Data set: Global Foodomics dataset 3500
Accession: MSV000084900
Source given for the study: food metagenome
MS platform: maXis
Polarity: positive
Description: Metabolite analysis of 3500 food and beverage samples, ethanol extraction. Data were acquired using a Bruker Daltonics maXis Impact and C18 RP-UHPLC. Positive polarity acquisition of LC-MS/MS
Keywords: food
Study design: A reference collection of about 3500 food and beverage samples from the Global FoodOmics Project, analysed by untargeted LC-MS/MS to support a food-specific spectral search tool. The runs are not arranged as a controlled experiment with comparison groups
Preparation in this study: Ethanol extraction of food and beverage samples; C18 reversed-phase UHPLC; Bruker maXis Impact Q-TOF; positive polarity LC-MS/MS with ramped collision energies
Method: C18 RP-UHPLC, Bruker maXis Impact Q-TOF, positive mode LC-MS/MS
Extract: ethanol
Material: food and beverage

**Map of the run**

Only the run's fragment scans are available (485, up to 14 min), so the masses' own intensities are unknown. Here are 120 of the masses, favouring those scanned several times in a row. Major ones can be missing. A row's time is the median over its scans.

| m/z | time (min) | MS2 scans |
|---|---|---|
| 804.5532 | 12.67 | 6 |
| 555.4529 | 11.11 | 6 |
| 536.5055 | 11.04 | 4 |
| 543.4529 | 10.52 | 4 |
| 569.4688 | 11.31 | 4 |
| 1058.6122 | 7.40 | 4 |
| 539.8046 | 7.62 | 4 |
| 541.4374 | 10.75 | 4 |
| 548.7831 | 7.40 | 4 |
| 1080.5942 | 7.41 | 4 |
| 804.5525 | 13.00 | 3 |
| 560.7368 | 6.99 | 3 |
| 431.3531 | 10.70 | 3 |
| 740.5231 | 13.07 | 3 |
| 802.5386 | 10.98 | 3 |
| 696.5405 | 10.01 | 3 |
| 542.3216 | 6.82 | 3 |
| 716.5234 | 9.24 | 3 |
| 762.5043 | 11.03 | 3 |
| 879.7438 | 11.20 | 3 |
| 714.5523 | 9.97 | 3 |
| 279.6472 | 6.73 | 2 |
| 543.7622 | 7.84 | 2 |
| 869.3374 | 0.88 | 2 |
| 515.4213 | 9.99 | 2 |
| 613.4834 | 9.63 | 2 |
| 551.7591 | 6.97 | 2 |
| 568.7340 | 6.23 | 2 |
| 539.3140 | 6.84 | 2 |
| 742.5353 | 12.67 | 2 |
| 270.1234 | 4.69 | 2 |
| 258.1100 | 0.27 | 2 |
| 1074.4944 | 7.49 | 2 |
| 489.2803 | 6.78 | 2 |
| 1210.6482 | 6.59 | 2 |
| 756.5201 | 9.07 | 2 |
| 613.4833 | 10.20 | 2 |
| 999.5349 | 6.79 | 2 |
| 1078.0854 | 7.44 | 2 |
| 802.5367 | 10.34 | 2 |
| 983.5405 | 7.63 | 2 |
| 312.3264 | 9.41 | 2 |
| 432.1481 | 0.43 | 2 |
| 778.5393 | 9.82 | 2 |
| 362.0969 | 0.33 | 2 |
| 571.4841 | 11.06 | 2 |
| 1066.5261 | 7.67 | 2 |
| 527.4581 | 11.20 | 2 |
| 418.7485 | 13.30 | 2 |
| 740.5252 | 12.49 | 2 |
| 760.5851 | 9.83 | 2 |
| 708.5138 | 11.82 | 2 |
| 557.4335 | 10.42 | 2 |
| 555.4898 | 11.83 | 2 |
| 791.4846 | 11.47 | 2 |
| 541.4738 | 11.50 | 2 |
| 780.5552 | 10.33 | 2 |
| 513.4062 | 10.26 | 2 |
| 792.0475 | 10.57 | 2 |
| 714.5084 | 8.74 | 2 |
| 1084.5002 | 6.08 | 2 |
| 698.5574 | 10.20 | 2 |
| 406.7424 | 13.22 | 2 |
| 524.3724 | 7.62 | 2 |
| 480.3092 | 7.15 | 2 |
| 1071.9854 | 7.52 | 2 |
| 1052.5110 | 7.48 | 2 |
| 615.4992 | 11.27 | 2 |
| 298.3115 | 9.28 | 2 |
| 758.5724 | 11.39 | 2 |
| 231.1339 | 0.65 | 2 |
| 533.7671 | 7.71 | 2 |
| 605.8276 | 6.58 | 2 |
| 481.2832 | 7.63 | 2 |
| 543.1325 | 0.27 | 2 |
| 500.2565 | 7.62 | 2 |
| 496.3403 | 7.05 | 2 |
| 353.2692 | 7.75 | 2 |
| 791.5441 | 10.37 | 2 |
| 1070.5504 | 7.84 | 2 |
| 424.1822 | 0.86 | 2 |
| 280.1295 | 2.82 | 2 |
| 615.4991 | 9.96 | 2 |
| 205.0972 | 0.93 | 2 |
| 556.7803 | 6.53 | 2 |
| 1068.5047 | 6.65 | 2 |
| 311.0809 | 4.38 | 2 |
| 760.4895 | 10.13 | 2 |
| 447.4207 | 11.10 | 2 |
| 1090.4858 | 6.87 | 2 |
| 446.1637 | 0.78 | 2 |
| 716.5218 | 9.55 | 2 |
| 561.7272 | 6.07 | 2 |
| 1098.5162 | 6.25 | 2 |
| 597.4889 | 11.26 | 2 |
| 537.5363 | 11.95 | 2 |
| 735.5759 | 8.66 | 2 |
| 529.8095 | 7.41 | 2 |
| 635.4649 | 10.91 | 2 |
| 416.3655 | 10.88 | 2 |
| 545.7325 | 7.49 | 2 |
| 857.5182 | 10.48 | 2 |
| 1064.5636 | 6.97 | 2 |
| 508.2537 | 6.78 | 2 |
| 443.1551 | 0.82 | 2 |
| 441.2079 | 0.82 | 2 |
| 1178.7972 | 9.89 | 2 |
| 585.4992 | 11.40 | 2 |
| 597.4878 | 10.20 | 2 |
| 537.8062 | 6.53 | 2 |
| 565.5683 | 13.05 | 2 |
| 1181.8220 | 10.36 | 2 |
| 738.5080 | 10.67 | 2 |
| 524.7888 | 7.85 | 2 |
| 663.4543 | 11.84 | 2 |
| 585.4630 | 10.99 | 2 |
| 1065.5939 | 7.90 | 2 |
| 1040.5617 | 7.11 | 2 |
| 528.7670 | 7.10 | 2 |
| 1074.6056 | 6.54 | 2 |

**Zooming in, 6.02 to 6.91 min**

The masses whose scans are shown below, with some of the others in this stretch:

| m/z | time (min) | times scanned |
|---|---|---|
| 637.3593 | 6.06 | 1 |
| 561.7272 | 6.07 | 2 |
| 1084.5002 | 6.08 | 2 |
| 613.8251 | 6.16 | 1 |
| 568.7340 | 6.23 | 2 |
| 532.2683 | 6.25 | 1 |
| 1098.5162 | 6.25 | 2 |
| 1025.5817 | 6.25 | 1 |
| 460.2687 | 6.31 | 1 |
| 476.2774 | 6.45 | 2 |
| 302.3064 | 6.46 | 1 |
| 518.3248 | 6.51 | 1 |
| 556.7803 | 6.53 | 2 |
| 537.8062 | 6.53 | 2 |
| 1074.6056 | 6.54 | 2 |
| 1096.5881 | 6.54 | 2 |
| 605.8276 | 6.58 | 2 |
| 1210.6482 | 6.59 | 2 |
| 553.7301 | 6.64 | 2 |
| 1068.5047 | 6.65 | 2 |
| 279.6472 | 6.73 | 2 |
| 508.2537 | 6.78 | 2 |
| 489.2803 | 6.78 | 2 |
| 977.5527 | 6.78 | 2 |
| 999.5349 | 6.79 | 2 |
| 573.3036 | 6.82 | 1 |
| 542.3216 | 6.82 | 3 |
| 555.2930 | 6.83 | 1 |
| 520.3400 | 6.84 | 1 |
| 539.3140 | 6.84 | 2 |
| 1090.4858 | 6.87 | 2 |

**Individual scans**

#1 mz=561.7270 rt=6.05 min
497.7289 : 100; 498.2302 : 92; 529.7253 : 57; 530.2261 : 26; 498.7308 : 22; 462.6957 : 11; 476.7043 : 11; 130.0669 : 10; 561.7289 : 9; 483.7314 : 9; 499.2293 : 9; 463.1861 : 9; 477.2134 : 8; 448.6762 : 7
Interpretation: Reads as inorganic or metal-containing ion.

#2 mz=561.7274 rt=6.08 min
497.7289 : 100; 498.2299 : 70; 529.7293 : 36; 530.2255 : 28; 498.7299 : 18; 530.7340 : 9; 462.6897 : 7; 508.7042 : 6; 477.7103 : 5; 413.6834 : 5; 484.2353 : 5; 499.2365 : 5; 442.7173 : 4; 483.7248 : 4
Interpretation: Reads as inorganic or metal-containing ion.

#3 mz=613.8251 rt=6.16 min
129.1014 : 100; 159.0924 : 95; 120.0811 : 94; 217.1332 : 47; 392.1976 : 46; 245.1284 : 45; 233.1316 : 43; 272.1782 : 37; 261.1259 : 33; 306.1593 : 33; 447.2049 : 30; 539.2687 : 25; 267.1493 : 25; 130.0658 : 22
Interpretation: Small ions: 159.0924 C10H11N2+, 130.0658 C9H8N+, 120.0811 C8H10N+.

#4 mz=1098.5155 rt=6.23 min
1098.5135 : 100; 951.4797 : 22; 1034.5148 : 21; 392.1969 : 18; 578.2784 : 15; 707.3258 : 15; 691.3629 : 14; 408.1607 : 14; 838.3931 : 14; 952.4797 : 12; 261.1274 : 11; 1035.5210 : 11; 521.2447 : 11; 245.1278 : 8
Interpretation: Tentatively CCC(C)C1NC(=O)C(Cc2c[nH]c3ccccc23)NC(=O)C(Cc2ccccc2)NC(=O)C(Cc2ccccc2)NC(=O)C2CCCN2C(=O)C(CC[S+](C)[O-])NC(=O)C(CC(C)C)NC(=O)C(CC[S+](C)[O-])NC1=O or a related isomer (C56H75N9O10S2, [M+H]+). Likely class: Carboxylic acids and derivatives.
Ranked candidates for C56H75N9O10S2 [M+H]+:
  CCC(C)C1NC(=O)C(Cc2c[nH]c3ccccc23)NC(=O)C(Cc2ccccc2)NC(=O)C(Cc2ccccc2)NC(=O)C2CCCN2C(=O)C(CC[S+](C)[O-])NC(=O)C(CC(C)C)NC(=O)C(CC[S+](C)[O-])NC1=O, p=0.41
  Cyclolinopeptide G, CCC(C)C1NC(=O)C(Cc2c[nH]c3ccccc23)NC(=O)C(Cc2ccccc2)NC(=O)C(Cc2ccccc2)NC(=O)C2CCCN2C(=O)C(CC[S+](C)[O-])NC(=O)C(C(C)CC)NC(=O)C(CC[S+](C)[O-])NC1=O, p=0.21
  other, p=0.38

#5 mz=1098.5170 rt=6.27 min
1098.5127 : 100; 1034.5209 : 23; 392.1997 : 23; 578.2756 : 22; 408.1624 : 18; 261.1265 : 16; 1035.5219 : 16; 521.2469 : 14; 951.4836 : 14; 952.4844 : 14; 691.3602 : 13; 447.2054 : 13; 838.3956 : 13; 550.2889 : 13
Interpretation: The ion is C56H76N9O10S2+.

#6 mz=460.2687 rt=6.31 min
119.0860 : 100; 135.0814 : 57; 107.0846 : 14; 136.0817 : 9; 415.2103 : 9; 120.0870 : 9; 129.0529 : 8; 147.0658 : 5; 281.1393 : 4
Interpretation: Small ions: 147.0658 C6H11O4+, 119.0860 C9H11+.

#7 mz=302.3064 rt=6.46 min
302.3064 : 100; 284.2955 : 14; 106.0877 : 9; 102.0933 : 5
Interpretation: The ion is C18H40NO2+. A better scan would help confirm this.

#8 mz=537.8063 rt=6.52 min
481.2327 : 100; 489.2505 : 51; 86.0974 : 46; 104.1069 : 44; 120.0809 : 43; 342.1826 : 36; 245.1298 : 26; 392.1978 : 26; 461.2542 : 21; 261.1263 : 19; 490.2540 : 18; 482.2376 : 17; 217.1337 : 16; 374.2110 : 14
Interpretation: Small ions: 120.0809 C8H10N+, 104.1069 C5H14NO+.

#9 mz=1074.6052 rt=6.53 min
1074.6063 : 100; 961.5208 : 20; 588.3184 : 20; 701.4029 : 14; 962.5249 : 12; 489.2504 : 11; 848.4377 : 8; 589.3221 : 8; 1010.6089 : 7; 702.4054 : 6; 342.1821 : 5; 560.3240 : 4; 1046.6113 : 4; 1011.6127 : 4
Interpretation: Ion C56H84N9O10S+, likely [M+H]+ of C56H83N9O10S; structure open. Likely class: Carboxylic acids and derivatives.
Annotated peaks:
  961.5208: C50H73N8O9S+ loss of C6H11NO
  962.5249: C54H72N7O7S+
  1046.6113: C55H84N9O9S+ loss of CO
  1074.6063: C56H84N9O10S+ (precursor)
Ranked candidates for C56H83N9O10S [M+H]+:
  CCC(C)C1N=C(O)C(CC(C)C)N=C(O)C(CC[S+](C)[O-])N=C(O)C(C(C)CC)N=C(O)C(C(C)C)N=C(O)C(Cc2ccccc2)N=C(O)C(Cc2ccccc2)N=C(O)C2CCCN2C(=O)C2CCCN2C1=O, p=0.49
  Cyclolinopeptide C, CCC(C)C1NC(=O)C(CC[S+](C)[O-])NC(=O)C(C(C)CC)NC(=O)C(C(C)C)NC(=O)C(Cc2ccccc2)NC(=O)C(Cc2ccccc2)NC(=O)C2CCCN2C(=O)C2CCCN2C(=O)C(C(C)CC)NC1=O, p=0.18
  other, p=0.33

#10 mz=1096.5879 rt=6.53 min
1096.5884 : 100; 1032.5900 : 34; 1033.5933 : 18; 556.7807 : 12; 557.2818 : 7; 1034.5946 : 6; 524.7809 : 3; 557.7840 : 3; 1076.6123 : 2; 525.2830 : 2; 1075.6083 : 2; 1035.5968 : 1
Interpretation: Elutes with scan 9, and the two masses fit one molecule, C56H83N9O10S, as [M+H]+ there and [M+Na]+ here. So this ion is probably C56H83N9NaO10S+.

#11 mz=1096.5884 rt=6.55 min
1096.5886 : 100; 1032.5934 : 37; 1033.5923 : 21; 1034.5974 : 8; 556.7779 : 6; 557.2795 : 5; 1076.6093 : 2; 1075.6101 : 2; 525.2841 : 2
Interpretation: Comes out with scan 9, and together they fit one molecule, C56H83N9O10S, as [M+H]+ there and [M+Na]+ here. That would make the ion C56H83N9NaO10S+.

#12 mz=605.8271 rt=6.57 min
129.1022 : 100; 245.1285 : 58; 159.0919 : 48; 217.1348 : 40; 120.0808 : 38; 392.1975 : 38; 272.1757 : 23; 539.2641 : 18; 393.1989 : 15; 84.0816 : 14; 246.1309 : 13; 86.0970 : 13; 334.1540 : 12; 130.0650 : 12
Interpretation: Small ions: 159.0919 C10H11N2+, 130.0650 C9H8N+, 129.1022 C6H13N2O+, 120.0808 C8H10N+, 86.0970 C5H12N+.

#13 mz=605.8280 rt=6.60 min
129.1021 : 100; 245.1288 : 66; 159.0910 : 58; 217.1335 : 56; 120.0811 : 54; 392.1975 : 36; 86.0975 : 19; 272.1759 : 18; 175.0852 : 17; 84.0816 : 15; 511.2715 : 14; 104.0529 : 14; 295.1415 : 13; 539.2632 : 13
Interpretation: Small ions: 129.1021 C6H13N2O+, 120.0811 C8H10N+.

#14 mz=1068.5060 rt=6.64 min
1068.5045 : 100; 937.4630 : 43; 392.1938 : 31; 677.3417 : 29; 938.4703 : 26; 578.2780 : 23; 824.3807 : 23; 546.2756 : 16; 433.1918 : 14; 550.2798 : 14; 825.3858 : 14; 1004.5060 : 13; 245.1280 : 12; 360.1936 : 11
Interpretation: Ion C55H74N9O9S2+, likely [M+H]+ of C55H73N9O9S2; structure open. Likely class: Carboxylic acids and derivatives.
Annotated peaks:
  245.1280: C14H17N2O2+
  1004.5060: C54H70N9O8S+ loss of CH4OS
  1068.5045: C55H74N9O9S2+ (precursor)
Ranked candidates for C55H73N9O9S2 [M+H]+:
  Cyclolinopeptide I, CSCCC1NC(=O)C(C(C)C)NC(=O)C(Cc2c[nH]c3ccccc23)NC(=O)C(Cc2ccccc2)NC(=O)C(Cc2ccccc2)NC(=O)C2CCCN2C(=O)C(CC[S+](C)[O-])NC(=O)C(CC(C)C)NC1=O, p=0.27
  CCC(C)C1NC(=O)C(CC[S+](C)[O-])NC(=O)C(C(C)C)NC(=O)C(Cc2c[nH]c3ccccc23)NC(=O)C(Cc2ccccc2)NC(=O)C(Cc2ccccc2)NC(=O)C2CCCN2C(=O)C(CCSC)NC1=O (in silico), p=0.11
  CSCCC1N=C(O)C(CC(C)C)N=C(O)C(CC[S+](C)[O-])N=C(O)C(C(C)C)N=C(O)C(Cc2c[nH]c3ccccc23)N=C(O)C(Cc2ccccc2)N=C(O)C(Cc2ccccc2)N=C(O)C2CCCN2C1=O, p=0.04
  other, p=0.58

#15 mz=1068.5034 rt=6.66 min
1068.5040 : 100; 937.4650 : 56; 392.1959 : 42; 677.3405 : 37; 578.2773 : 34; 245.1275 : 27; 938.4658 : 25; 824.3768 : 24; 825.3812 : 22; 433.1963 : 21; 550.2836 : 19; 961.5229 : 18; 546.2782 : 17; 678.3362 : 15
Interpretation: Ion C55H74N9O9S2+, likely [M+H]+ of C55H73N9O9S2; structure open.
Ranked candidates for C55H73N9O9S2 [M+H]+:
  Cyclolinopeptide I, CSCCC1NC(=O)C(C(C)C)NC(=O)C(Cc2c[nH]c3ccccc23)NC(=O)C(Cc2ccccc2)NC(=O)C(Cc2ccccc2)NC(=O)C2CCCN2C(=O)C(CC[S+](C)[O-])NC(=O)C(CC(C)C)NC1=O, p=0.27
  CCC(C)C1NC(=O)C(CC[S+](C)[O-])NC(=O)C(C(C)C)NC(=O)C(Cc2c[nH]c3ccccc23)NC(=O)C(Cc2ccccc2)NC(=O)C(Cc2ccccc2)NC(=O)C2CCCN2C(=O)C(CCSC)NC1=O (in silico), p=0.11
  CSCCC1N=C(O)C(CC(C)C)N=C(O)C(CC[S+](C)[O-])N=C(O)C(C(C)C)N=C(O)C(Cc2c[nH]c3ccccc23)N=C(O)C(Cc2ccccc2)N=C(O)C(Cc2ccccc2)N=C(O)C2CCCN2C1=O, p=0.04
  other, p=0.58

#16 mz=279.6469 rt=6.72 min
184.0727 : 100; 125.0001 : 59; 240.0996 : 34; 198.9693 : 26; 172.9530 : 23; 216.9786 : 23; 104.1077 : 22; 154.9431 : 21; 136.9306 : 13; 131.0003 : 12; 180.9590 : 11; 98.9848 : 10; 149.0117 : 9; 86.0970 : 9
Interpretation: Reads as inorganic or metal-containing ion. A better scan would help confirm this.

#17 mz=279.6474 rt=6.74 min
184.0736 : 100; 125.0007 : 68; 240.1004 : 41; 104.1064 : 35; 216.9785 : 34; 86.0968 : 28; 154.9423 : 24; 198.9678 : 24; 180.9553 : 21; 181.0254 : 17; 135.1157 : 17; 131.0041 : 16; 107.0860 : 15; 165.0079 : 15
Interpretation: Reads as inorganic or metal-containing ion. A better scan would help confirm this.

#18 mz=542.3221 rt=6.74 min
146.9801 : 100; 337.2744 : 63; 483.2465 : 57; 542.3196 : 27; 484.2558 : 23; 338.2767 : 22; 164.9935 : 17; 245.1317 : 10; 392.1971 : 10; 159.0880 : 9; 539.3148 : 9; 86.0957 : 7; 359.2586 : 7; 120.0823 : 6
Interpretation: The ion is C26H50NNaO7P+.

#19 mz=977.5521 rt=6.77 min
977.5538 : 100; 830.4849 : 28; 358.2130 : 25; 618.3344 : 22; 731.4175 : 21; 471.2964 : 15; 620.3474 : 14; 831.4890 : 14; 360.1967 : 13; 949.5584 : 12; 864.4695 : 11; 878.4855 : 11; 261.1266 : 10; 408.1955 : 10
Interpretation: Tentatively Cyclolinopeptide E, CCC(C)C1NC(=O)C(Cc2ccccc2)NC(=O)C(C(C)CC)NC(=O)C2CCCN2C(=O)C(Cc2ccccc2)NC(=O)C(C(C)C)NC(=O)C(C(C)CC)NC(=O)C(CC[S+](C)[O-])NC1=O or a related isomer (C51H76N8O9S, [M+H]+). Likely class: Carboxylic acids and derivatives.
Annotated peaks:
  864.4695: C45H66N7O8S+ loss of C6H11NO
  878.4855: C46H68N7O8S+ loss of C5H9NO
  949.5584: C50H77N8O8S+ loss of CO
  977.5538: C51H77N8O9S+ (precursor)

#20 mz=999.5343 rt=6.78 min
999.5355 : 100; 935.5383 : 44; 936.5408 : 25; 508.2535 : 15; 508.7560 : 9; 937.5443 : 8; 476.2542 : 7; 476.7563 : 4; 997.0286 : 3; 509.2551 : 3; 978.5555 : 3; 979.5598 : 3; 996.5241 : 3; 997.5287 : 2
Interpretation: Appears at about the same time as scan 19, and the two masses fit one molecule, C51H76N8O9S, as [M+H]+ there and [M+Na]+ here. Tentatively Cyclolinopeptide E, CCC(C)C1NC(=O)C(Cc2ccccc2)NC(=O)C(C(C)CC)NC(=O)C2CCCN2C(=O)C(Cc2ccccc2)NC(=O)C(C(C)C)NC(=O)C(C(C)CC)NC(=O)C(CC[S+](C)[O-])NC1=O or a related isomer (C51H76N8O9S, [M+Na]+).

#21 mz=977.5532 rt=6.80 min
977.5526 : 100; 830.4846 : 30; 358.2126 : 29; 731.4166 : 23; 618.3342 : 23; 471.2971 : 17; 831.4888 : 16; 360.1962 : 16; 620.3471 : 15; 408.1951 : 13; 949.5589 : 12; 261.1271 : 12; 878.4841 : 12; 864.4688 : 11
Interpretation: Tentatively Cyclolinopeptide E, CCC(C)C1NC(=O)C(Cc2ccccc2)NC(=O)C(C(C)CC)NC(=O)C2CCCN2C(=O)C(Cc2ccccc2)NC(=O)C(C(C)C)NC(=O)C(C(C)CC)NC(=O)C(CC[S+](C)[O-])NC1=O or a related isomer (C51H76N8O9S, [M+H]+).
Annotated peaks:
  864.4688: C45H66N7O8S+ loss of C6H11NO
  878.4841: C46H68N7O8S+ loss of C5H9NO
  949.5589: C50H77N8O8S+ loss of CO
  977.5526: C51H77N8O9S+ (precursor)

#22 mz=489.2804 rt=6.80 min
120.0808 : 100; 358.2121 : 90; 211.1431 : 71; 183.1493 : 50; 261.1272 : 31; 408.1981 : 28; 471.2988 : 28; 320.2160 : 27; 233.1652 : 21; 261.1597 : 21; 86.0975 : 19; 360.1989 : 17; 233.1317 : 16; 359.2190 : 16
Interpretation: Small ions: 120.0808 C8H10N+.

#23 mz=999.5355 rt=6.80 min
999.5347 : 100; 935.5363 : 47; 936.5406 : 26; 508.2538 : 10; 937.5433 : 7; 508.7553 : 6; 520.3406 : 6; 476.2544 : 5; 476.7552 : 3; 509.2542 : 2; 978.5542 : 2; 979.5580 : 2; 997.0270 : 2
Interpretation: Comes out with scan 19, and together they fit one molecule, C51H76N8O9S, as [M+H]+ there and [M+Na]+ here. Tentatively Cyclolinopeptide E, CCC(C)C1NC(=O)C(Cc2ccccc2)NC(=O)C(C(C)CC)NC(=O)C2CCCN2C(=O)C(Cc2ccccc2)NC(=O)C(C(C)C)NC(=O)C(C(C)CC)NC(=O)C(CC[S+](C)[O-])NC1=O or a related isomer (C51H76N8O9S, [M+Na]+).
Annotated peaks:
  935.5363: C50H72N8NaO8+ loss of CH4OS
  999.5347: C51H76N8NaO9S+ (precursor)

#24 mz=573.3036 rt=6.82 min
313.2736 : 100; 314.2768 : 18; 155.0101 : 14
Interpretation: Probably LPI 16:0, C25H49O12P, as [M+H]+.
Annotated peaks:
  155.0101: C3H8O5P+
  313.2736: C19H37O3+

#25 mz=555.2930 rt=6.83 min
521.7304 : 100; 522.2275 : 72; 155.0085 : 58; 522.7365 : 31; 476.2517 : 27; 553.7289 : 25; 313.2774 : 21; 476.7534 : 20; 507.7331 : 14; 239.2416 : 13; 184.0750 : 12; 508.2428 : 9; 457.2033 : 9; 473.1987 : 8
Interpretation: Best ion formula, uncertain: C25H48O11P+. A better scan would help confirm this. Much of the strong signal is not assigned to this ion.

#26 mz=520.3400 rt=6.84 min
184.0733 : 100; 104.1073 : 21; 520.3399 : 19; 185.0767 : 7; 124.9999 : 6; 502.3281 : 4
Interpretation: Lipid: LPC 18:2 (C26H50NO7P, [M+H]+).
Annotated peaks:
  104.1073: C5H14NO+
  124.9999: C2H6O4P+
  184.0733: C5H15NO4P+
  502.3281: C26H49NO6P+ loss of H2O
  520.3399: C26H51NO7P+ (precursor)

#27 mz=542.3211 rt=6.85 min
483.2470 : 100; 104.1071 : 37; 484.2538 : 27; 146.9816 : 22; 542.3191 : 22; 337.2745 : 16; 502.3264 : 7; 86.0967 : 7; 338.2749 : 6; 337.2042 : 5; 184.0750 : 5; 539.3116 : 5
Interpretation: Comes out with scan 26, and the two masses fit one molecule, C26H50NO7P, as [M+H]+ there and [M+Na]+ here. So this ion is probably C26H50NNaO7P+.

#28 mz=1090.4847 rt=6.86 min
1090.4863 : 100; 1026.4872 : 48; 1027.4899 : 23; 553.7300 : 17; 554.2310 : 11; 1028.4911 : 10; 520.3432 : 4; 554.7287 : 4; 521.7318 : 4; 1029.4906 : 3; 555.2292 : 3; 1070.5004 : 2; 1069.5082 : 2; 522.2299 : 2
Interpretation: Tentatively Cyclolinopeptide I, CSCCC1NC(=O)C(C(C)C)NC(=O)C(Cc2c[nH]c3ccccc23)NC(=O)C(Cc2ccccc2)NC(=O)C(Cc2ccccc2)NC(=O)C2CCCN2C(=O)C(CC[S+](C)[O-])NC(=O)C(CC(C)C)NC1=O or a related isomer (C55H73N9O9S2, [M+Na]+).
Annotated peaks:
  1029.4906: C54H70N8NaO9S+ loss of CH3NS
Ranked candidates for C55H73N9O9S2 [M+Na]+:
  Cyclolinopeptide I, CSCCC1NC(=O)C(C(C)C)NC(=O)C(Cc2c[nH]c3ccccc23)NC(=O)C(Cc2ccccc2)NC(=O)C(Cc2ccccc2)NC(=O)C2CCCN2C(=O)C(CC[S+](C)[O-])NC(=O)C(CC(C)C)NC1=O, p=0.12
  CSCCC1N=C(O)C(CC(C)C)N=C(O)C(CC[S+](C)[O-])N=C(O)C(C(C)C)N=C(O)C(Cc2c[nH]c3ccccc23)N=C(O)C(Cc2ccccc2)N=C(O)C(Cc2ccccc2)N=C(O)C2CCCN2C1=O, p=0.08
  other, p=0.80

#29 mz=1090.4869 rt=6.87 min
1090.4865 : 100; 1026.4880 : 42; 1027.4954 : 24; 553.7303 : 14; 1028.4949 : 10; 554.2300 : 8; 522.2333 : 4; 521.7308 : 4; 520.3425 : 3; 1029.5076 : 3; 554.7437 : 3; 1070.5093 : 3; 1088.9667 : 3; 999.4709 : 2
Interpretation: Tentatively Cyclolinopeptide I, CSCCC1NC(=O)C(C(C)C)NC(=O)C(Cc2c[nH]c3ccccc23)NC(=O)C(Cc2ccccc2)NC(=O)C(Cc2ccccc2)NC(=O)C2CCCN2C(=O)C(CC[S+](C)[O-])NC(=O)C(CC(C)C)NC1=O or a related isomer (C55H73N9O9S2, [M+Na]+).

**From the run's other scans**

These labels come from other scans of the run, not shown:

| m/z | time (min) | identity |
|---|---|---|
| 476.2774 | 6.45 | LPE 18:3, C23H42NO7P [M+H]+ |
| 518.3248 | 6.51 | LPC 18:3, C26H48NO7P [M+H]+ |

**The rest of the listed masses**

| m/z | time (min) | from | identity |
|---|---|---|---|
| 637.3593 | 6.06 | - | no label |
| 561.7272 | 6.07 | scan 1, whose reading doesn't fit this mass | no label |
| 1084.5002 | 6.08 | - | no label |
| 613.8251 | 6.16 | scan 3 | no label |
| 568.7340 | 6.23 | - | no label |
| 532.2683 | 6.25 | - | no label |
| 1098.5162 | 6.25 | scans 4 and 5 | tentatively CCC(C)C1NC(=O)C(Cc2c[nH]c3ccccc23)NC(=O)C(Cc2ccccc2)NC(=O)C(Cc2ccccc2)NC(=O)C2CCCN2C(=O)C(CC[S+](C)[O-])NC(=O)C(CC(C)C)NC(=O)C(CC[S+](C)[O-])NC1=O or an isomer, C56H75N9O10S2 [M+H]+ |
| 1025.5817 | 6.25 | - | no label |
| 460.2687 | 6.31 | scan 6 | no label |
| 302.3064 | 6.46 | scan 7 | probably C18H40NO2+ |
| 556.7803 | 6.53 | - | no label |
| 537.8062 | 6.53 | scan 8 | no label |
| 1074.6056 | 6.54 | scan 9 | probably C56H83N9O10S [M+H]+ |
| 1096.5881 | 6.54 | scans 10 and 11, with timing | probably [M+Na]+ of the molecule that gives 1074.6056 (C56H83N9O10S) |
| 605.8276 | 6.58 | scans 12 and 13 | no label |
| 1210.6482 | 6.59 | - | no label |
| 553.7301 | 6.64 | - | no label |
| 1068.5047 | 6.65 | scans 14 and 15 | probably C55H73N9O9S2 [M+H]+ |
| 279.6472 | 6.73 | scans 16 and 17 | probably an inorganic or metal-containing ion |
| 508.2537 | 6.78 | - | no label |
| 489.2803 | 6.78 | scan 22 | no label |
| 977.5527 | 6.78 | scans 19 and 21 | tentatively Cyclolinopeptide E or an isomer, C51H76N8O9S [M+H]+ |
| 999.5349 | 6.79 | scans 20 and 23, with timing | probably [M+Na]+ of the molecule that gives 977.5527 (tentatively Cyclolinopeptide E or an isomer) |
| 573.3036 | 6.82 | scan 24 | likely LPI 16:0, C25H49O12P [M+H]+ |
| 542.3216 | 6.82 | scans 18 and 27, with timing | probably [M+Na]+ of the molecule that gives 520.3400 (LPC 18:2) |
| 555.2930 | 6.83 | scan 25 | tentatively C25H48O11P+ (the spectrum may be mixed) |
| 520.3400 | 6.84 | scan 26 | LPC 18:2, C26H50NO7P [M+H]+ |
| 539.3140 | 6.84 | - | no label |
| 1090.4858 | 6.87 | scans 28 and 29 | tentatively Cyclolinopeptide I or an isomer, C55H73N9O9S2 [M+Na]+ |

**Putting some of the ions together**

- At 6.54 min, 2 masses probably come from one molecule, C56H83N9O10S: 1074.6056 [M+H]+ and 1096.5881 [M+Na]+.
- At 6.78 min, 2 masses probably come from one molecule, tentatively Cyclolinopeptide E or an isomer (C51H76N8O9S): 977.5527 [M+H]+ and 999.5349 [M+Na]+.
- At 6.84 min, 2 masses probably come from one molecule, LPC 18:2 (C26H50NO7P): 520.3400 [M+H]+ and 542.3216 [M+Na]+.